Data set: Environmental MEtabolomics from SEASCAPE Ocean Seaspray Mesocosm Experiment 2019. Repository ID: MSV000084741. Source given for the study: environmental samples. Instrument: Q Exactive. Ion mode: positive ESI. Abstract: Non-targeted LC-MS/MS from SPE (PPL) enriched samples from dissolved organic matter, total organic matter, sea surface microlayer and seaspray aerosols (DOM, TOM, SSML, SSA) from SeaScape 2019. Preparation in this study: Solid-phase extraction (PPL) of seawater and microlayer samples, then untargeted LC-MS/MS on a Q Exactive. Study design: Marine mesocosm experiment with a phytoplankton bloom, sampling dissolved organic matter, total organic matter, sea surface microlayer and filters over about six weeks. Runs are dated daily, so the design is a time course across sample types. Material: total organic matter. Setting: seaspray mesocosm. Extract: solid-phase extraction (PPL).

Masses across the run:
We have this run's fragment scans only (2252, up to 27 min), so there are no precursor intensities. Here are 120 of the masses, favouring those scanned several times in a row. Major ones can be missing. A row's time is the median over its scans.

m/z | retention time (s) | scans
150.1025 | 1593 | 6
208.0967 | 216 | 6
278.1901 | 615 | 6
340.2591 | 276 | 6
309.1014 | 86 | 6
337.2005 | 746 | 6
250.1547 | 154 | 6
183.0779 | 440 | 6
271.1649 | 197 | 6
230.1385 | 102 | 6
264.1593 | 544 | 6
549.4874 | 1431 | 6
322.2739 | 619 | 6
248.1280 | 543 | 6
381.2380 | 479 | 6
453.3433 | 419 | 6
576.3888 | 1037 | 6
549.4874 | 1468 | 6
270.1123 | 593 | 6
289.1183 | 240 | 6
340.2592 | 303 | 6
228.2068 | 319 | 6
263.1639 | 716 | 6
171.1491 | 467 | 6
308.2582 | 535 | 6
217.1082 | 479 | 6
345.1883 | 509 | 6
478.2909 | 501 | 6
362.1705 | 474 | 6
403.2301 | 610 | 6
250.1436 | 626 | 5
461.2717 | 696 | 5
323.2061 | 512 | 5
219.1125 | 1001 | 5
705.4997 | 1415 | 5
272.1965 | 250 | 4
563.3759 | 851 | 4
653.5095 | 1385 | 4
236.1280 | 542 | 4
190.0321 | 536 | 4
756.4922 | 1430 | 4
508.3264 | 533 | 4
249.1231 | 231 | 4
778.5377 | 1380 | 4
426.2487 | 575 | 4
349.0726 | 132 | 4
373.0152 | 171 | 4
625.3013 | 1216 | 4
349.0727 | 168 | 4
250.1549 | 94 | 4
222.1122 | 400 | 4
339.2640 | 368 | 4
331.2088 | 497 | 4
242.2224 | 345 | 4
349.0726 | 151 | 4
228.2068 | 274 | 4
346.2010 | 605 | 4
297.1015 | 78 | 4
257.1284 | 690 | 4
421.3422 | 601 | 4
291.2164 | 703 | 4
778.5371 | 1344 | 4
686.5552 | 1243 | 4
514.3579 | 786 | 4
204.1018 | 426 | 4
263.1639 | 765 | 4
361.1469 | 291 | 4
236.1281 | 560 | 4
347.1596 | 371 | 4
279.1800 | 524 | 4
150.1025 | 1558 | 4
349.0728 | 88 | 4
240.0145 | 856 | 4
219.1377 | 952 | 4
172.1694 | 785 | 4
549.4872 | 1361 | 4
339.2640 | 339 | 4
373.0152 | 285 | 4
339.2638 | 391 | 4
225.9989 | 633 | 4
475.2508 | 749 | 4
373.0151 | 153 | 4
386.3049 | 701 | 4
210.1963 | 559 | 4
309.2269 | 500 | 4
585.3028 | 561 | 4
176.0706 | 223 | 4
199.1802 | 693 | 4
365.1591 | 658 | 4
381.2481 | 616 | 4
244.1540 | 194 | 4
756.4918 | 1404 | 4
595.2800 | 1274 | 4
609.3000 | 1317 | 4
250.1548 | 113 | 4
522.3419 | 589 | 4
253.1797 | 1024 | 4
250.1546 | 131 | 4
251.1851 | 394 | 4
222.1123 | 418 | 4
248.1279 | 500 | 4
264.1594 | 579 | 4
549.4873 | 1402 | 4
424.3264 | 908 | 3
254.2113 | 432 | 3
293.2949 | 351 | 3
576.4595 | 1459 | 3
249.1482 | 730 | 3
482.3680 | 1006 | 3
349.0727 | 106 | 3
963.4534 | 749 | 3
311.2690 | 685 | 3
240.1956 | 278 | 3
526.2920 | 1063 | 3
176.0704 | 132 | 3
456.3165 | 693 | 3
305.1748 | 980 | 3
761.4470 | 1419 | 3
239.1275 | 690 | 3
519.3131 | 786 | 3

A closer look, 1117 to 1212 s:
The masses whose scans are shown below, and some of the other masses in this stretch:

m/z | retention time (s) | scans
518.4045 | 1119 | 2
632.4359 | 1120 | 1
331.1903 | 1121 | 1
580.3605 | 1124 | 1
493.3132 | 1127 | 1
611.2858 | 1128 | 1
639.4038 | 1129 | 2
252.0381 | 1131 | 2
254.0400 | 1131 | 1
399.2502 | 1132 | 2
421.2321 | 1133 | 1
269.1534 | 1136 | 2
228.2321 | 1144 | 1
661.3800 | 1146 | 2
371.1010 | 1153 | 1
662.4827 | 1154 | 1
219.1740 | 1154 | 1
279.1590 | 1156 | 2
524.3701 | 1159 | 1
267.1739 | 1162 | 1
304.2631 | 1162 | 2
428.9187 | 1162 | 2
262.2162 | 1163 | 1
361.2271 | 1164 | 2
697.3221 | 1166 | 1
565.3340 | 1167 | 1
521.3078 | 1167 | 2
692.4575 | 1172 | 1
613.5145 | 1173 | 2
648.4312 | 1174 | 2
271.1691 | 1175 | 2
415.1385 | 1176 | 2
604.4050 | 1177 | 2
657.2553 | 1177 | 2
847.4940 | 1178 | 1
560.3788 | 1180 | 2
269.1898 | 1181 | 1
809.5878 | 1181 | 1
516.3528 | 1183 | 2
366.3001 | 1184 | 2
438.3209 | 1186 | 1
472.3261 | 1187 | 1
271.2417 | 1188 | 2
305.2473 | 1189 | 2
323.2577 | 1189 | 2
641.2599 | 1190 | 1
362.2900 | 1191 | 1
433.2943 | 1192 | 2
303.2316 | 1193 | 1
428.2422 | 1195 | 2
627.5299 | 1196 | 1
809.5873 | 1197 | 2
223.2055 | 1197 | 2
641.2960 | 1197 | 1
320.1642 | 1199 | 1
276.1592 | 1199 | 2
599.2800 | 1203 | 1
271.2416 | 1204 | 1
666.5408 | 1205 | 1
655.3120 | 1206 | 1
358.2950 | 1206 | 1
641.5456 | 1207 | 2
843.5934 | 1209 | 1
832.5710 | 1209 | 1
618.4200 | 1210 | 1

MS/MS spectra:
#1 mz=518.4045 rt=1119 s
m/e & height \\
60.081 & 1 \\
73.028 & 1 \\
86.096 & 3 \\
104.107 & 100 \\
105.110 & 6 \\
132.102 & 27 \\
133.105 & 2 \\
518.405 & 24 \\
Fragments: 132.102 C6H14NO2+, 104.107 C5H14NO+. Best ion formula, uncertain: C28H56NO7+. Confidence 0.88.

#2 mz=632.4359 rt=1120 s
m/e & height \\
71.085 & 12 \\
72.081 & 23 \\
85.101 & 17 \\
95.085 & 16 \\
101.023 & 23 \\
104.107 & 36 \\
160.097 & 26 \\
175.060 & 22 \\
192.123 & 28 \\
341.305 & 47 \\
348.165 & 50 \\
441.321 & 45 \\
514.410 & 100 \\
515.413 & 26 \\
Peaks explained: 514.410 C29H56NO6+, 348.165 C15H26NO8+. Best ion formula, uncertain: C33H62NO10+. Confidence 0.58.

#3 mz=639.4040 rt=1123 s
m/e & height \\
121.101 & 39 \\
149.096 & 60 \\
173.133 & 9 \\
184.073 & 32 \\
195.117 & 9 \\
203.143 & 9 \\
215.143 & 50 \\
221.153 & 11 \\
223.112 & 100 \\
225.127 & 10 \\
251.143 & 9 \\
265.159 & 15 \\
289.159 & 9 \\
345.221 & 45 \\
Candidate ion formulas, none certain: C42H55O5+, score 0.76. If right, neutral C42H54O5, [M+H]+. Assuming C42H55O5+: fragments: 345.221 C25H29O+, 265.159 C19H21O+, 223.112 C16H15O+, 215.143 C15H19O+, 149.096 C10H13O+, 121.101 C9H13+.

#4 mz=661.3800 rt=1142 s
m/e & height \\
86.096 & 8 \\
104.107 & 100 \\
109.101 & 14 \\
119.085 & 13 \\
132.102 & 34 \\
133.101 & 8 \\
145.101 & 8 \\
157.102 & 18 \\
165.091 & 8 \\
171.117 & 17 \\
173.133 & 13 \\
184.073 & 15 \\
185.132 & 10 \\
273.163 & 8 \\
Low-mass fragments fit 171.117 C13H15+, 132.102 C6H14NO2+, 119.085 C9H11+, 109.101 C8H13+, 104.107 C5H14NO+.

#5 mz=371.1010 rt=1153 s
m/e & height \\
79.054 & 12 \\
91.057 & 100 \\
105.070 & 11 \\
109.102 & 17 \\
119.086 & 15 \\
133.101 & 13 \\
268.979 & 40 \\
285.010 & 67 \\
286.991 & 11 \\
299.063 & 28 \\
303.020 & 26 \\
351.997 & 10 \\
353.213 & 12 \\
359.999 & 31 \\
Reads as siloxane background ion. Confidence 0.95.

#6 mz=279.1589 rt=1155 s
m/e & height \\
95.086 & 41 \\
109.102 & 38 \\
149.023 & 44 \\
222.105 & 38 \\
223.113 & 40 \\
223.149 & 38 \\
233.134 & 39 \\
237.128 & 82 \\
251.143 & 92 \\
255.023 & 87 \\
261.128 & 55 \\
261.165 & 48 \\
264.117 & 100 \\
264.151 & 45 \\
Fragments: 149.023 C8H5O3+, 95.086 C7H11+. C16H23O4+; most likely C16H22O4 as [M+H]+. No structure assigned.

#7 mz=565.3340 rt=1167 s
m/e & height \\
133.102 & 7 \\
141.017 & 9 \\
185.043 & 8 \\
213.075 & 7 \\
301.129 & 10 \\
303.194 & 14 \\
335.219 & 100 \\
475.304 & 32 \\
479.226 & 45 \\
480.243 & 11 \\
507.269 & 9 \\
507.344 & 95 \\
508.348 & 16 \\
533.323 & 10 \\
C29H50NaO9+; most likely C29H50O9 as [M+Na]+. No structure assigned. A better scan would help confirm this. Confidence 0.89.

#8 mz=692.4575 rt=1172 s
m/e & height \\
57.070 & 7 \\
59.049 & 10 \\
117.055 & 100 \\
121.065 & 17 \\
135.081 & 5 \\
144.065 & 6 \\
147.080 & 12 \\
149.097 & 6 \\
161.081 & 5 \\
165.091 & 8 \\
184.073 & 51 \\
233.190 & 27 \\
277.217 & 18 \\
Low-mass fragments fit 144.065 C6H10NO3+, 121.065 C8H9O+, 117.055 C5H9O3+, 59.049 C3H7O+, 57.070 C4H9+.

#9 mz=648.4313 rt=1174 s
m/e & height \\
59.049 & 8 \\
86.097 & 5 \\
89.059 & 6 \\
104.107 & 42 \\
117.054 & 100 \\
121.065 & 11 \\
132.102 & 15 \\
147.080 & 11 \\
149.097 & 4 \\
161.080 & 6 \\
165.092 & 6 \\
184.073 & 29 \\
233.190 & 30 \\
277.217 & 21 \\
The ion is C33H62NO11+. Confidence 0.98. Likely class: Benzene and substituted derivatives. A better scan would help confirm this.

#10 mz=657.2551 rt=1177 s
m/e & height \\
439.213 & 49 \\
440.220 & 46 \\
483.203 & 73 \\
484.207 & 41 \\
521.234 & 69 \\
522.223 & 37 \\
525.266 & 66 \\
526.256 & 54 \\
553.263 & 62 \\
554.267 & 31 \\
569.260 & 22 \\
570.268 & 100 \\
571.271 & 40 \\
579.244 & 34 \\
The ion is C35H37N4O9+. A better scan would help confirm this.

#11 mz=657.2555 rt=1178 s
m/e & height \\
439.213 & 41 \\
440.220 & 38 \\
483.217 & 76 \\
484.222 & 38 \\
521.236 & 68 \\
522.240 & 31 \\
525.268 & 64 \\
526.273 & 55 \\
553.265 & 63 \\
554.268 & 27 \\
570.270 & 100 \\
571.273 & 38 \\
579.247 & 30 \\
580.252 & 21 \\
The ion is C35H37N4O9+. A better scan would help confirm this.

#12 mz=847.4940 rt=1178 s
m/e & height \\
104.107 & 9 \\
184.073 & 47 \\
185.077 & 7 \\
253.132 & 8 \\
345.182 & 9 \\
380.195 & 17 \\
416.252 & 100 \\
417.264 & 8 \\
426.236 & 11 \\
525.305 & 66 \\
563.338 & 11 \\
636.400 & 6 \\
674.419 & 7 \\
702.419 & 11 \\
Low-mass fragments fit 104.107 C5H14NO+.

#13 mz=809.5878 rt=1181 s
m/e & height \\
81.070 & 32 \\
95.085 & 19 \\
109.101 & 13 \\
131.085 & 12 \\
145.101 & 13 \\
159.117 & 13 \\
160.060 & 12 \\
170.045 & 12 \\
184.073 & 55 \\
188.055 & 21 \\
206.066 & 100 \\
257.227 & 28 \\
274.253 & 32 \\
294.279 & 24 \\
Low-mass fragments fit 159.117 C12H15+, 145.101 C11H13+, 109.101 C8H13+, 95.085 C7H11+, 81.070 C6H9+.

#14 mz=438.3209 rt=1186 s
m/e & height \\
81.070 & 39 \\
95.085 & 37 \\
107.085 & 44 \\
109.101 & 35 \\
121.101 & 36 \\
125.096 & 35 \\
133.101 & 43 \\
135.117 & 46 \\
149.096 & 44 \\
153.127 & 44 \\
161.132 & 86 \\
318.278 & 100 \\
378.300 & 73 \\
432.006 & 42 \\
Assigned product ions: 318.278 C21H36NO+, 161.132 C12H17+. C25H44NO5+; most likely C25H43NO5 as [M+H]+. No structure assigned. Confidence 0.74.

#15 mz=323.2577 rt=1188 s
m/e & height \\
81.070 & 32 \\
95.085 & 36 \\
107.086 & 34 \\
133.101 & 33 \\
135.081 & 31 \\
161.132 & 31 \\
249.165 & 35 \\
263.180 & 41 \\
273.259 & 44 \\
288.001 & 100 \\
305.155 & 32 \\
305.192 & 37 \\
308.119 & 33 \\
Assigned product ions: 133.101 C10H13+, 107.086 C8H11+, 95.085 C7H11+, 81.070 C6H9+. Best ion formula, uncertain: C20H35O3+.

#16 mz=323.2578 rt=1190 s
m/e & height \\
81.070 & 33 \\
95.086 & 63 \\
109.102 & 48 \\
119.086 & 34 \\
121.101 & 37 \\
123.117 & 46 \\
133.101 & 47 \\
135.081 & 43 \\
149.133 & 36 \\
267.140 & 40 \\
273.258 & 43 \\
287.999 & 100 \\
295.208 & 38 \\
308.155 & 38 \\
Assigned ions: 135.081 C9H11O+, 133.101 C10H13+, 123.117 C9H15+, 121.101 C9H13+, 109.102 C8H13+, 95.086 C7H11+. The ion is C20H35O3+. Confidence 0.98.

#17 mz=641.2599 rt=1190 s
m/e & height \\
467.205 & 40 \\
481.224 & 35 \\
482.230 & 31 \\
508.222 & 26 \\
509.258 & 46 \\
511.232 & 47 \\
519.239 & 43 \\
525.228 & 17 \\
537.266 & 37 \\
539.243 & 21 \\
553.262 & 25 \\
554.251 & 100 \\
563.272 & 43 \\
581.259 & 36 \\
Fragment formulas: 519.239 C32H31N4O3+, 481.224 C29H29N4O3+, 467.205 C27H31O7+. Best ion formula, uncertain: C35H37N4O8+. Confidence 0.63.

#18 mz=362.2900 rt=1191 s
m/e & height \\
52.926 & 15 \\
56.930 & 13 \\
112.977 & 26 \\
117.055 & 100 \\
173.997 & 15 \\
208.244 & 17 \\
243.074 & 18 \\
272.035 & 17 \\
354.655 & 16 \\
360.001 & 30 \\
Best ion formula, uncertain: C19H40NO5+. A better scan would help confirm this.

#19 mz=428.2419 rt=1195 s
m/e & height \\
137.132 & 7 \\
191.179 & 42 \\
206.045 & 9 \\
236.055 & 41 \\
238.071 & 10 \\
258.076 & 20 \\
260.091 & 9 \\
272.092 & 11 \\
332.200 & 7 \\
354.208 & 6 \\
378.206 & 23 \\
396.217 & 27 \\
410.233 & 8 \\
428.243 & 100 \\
Assigned ions: 396.217 C24H30NO4+, 378.206 C24H28NO3+, 236.055 C11H10NO5+, 191.179 C14H23+. C25H34NO5+; most likely C25H33NO5 as [M+H]+. No structure assigned. Confidence 0.81.

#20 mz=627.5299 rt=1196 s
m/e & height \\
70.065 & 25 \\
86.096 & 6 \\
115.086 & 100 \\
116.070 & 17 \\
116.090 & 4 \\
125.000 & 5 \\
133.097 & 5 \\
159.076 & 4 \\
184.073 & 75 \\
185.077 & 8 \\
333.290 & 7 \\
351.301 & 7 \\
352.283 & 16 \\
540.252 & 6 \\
Low-mass fragments fit 116.070 C5H10NO2+, 115.086 C5H11N2O+, 86.096 C5H12N+, 70.065 C4H8N+.

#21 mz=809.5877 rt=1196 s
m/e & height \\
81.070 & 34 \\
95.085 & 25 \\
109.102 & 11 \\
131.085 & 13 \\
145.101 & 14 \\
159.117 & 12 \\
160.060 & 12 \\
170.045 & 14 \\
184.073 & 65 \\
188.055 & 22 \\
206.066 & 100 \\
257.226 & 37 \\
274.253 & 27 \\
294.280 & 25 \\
Low-mass fragments fit 170.045 C7H8NO4+, 145.101 C11H13+, 131.085 C10H11+, 95.085 C7H11+, 81.070 C6H9+.

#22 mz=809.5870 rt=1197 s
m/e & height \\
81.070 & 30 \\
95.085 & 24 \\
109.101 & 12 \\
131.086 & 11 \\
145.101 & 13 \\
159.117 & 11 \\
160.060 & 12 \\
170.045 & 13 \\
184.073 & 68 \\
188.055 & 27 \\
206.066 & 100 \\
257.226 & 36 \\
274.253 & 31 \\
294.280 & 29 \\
Low-mass fragments fit 170.045 C7H8NO4+, 145.101 C11H13+, 109.101 C8H13+, 95.085 C7H11+, 81.070 C6H9+.

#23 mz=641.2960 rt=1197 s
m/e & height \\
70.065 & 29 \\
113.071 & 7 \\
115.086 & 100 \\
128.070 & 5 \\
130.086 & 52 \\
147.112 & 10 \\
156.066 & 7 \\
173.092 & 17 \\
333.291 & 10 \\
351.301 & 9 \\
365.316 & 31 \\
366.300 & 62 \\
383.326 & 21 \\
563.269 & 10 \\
Low-mass fragments fit 173.092 C7H13N2O3+, 130.086 C6H12NO2+, 115.086 C5H11N2O+, 113.071 C5H9N2O+, 70.065 C4H8N+.

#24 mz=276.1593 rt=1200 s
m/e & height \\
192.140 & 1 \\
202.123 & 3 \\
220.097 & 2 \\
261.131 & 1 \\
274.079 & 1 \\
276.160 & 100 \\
Assigned ions: 220.097 C12H14NO3+, 202.123 C13H16NO+. C16H22NO3+; most likely C16H21NO3 as [M+H]+. No structure assigned. Confidence 0.88.

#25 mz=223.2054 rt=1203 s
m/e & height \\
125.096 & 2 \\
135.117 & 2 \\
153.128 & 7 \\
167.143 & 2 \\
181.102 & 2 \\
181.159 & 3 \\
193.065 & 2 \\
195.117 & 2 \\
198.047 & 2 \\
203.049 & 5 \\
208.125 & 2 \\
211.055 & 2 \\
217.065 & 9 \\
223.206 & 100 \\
The ion is C15H27O+. A better scan would help confirm this.

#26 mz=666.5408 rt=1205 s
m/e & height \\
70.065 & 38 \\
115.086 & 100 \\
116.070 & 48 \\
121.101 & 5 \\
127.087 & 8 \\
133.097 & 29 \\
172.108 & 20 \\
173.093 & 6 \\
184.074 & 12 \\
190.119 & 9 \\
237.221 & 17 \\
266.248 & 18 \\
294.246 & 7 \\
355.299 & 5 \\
Fragments: 133.097 C5H13N2O2+, 116.070 C5H10NO2+, 115.086 C5H11N2O+, 70.065 C4H8N+. Best ion formula, uncertain: C38H72N3O6+. Confidence 0.61.

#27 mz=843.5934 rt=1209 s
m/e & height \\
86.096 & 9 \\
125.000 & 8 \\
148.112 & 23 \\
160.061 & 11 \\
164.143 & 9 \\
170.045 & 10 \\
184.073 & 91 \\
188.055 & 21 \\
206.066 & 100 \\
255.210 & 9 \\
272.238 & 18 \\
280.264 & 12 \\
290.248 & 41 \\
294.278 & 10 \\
Low-mass fragments fit 170.045 C7H8NO4+, 164.143 C11H18N+, 160.061 C6H10NO4+, 148.112 C10H14N+, 86.096 C5H12N+.

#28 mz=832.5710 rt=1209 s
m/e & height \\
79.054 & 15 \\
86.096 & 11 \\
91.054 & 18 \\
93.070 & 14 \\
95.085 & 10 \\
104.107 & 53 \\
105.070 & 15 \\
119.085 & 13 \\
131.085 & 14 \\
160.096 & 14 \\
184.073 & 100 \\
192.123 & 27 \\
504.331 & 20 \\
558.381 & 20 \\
Low-mass fragments fit 105.070 C8H9+, 104.107 C5H14NO+, 93.070 C7H9+, 91.054 C7H7+, 79.054 C6H7+.

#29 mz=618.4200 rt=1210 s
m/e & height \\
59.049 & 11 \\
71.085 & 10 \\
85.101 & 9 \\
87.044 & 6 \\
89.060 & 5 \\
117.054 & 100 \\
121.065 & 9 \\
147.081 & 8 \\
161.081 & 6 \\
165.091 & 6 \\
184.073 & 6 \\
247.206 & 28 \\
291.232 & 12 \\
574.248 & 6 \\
Fragment formulas: 291.232 C19H31O2+, 247.206 C17H27O+, 121.065 C8H9O+, 117.054 C5H9O3+, 71.085 C5H11+, 59.049 C3H7O+. [M+NH4]+ of C32H56O10; a weak lead is CCCCCCCCCc1ccc(OCCOCCOCCOCCOCCOCCOCCOCC(=O)OC)cc1 or something close to it. Confidence 0.53. Likely class: Phenol ethers.
Structure candidates for C32H56O10 [M+NH4]+, most likely first: CCCCCCCCCc1ccc(OCCOCCOCCOCCOCCOCCOCCOCC(=O)OC)cc1 (0.35) | CCCCCCCCCc1ccc(OCCOCCOCCOCCOCCOCCOCCOCCC(=O)O)cc1 (0.07) | not listed (0.58)

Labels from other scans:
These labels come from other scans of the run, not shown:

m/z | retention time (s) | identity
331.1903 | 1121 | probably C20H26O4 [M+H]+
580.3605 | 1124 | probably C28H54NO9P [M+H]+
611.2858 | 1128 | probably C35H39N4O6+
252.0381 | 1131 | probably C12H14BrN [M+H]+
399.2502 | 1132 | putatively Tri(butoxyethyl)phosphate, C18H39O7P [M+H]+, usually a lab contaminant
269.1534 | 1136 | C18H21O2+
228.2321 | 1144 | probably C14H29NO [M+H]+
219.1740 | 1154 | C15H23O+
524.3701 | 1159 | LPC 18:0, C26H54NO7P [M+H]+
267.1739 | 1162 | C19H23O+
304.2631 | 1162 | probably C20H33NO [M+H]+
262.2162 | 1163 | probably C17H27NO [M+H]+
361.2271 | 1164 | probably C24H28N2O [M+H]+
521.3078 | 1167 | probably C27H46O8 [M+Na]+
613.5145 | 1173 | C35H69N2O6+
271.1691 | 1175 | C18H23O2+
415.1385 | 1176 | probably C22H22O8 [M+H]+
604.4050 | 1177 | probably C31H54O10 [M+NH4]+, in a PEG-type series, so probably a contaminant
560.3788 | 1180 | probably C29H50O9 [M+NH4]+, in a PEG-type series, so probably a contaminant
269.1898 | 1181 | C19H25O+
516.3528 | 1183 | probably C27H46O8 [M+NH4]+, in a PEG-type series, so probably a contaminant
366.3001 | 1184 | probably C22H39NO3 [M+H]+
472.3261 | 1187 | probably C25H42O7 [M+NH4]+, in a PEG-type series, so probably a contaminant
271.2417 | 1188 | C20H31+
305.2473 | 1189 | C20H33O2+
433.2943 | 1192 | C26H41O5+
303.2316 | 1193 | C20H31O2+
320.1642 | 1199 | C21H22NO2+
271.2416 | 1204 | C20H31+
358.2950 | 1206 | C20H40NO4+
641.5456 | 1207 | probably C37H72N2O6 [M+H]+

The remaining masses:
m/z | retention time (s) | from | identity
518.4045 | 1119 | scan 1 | tentatively C28H56NO7+
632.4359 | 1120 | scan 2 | tentatively C33H62NO10+
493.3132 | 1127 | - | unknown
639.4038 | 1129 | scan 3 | unknown
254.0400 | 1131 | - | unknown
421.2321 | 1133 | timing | probably [M+Na]+ of the molecule that gives 399.2502 (putatively Tri(butoxyethyl)phosphate), usually a lab contaminant
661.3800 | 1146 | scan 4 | unknown
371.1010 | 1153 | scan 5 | probably a siloxane background ion
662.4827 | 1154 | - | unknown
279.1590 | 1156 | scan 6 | probably C16H22O4 [M+H]+
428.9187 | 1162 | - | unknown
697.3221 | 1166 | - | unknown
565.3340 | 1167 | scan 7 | probably C29H50O9 [M+Na]+
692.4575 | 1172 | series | likely an ethoxylated polymer, one of a series 44.026 Da apart in neutral mass
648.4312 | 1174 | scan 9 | probably C33H62NO11+, in a PEG-type series, so probably a contaminant
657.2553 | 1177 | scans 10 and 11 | probably C35H37N4O9+
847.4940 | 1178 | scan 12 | unknown
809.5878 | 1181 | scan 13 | unknown
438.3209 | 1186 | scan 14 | probably C25H43NO5 [M+H]+
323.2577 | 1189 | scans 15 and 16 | tentatively C20H35O3+
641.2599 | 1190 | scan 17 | tentatively C35H37N4O8+
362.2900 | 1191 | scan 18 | tentatively C19H40NO5+
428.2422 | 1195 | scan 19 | probably C25H33NO5 [M+H]+
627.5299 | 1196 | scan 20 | unknown
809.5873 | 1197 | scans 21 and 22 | unknown
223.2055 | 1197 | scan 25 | probably C15H27O+
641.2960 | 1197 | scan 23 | unknown
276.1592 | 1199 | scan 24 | probably C16H21NO3 [M+H]+
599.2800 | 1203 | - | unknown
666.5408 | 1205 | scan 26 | tentatively C38H72N3O6+
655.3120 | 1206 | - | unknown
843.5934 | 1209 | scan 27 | unknown
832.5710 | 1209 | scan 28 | unknown
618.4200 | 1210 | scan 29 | tentatively CCCCCCCCCc1ccc(OCCOCCOCCOCCOCCOCCOCCOCC(=O)OC)cc1 or an isomer, C32H56O10 [M+NH4]+, usually a lab contaminant

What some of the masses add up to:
- At 1132 s, 2 masses probably come from one molecule, putatively Tri(butoxyethyl)phosphate (C18H39O7P), usually a lab contaminant: 399.2502 [M+H]+ and 421.2321 [M+Na]+.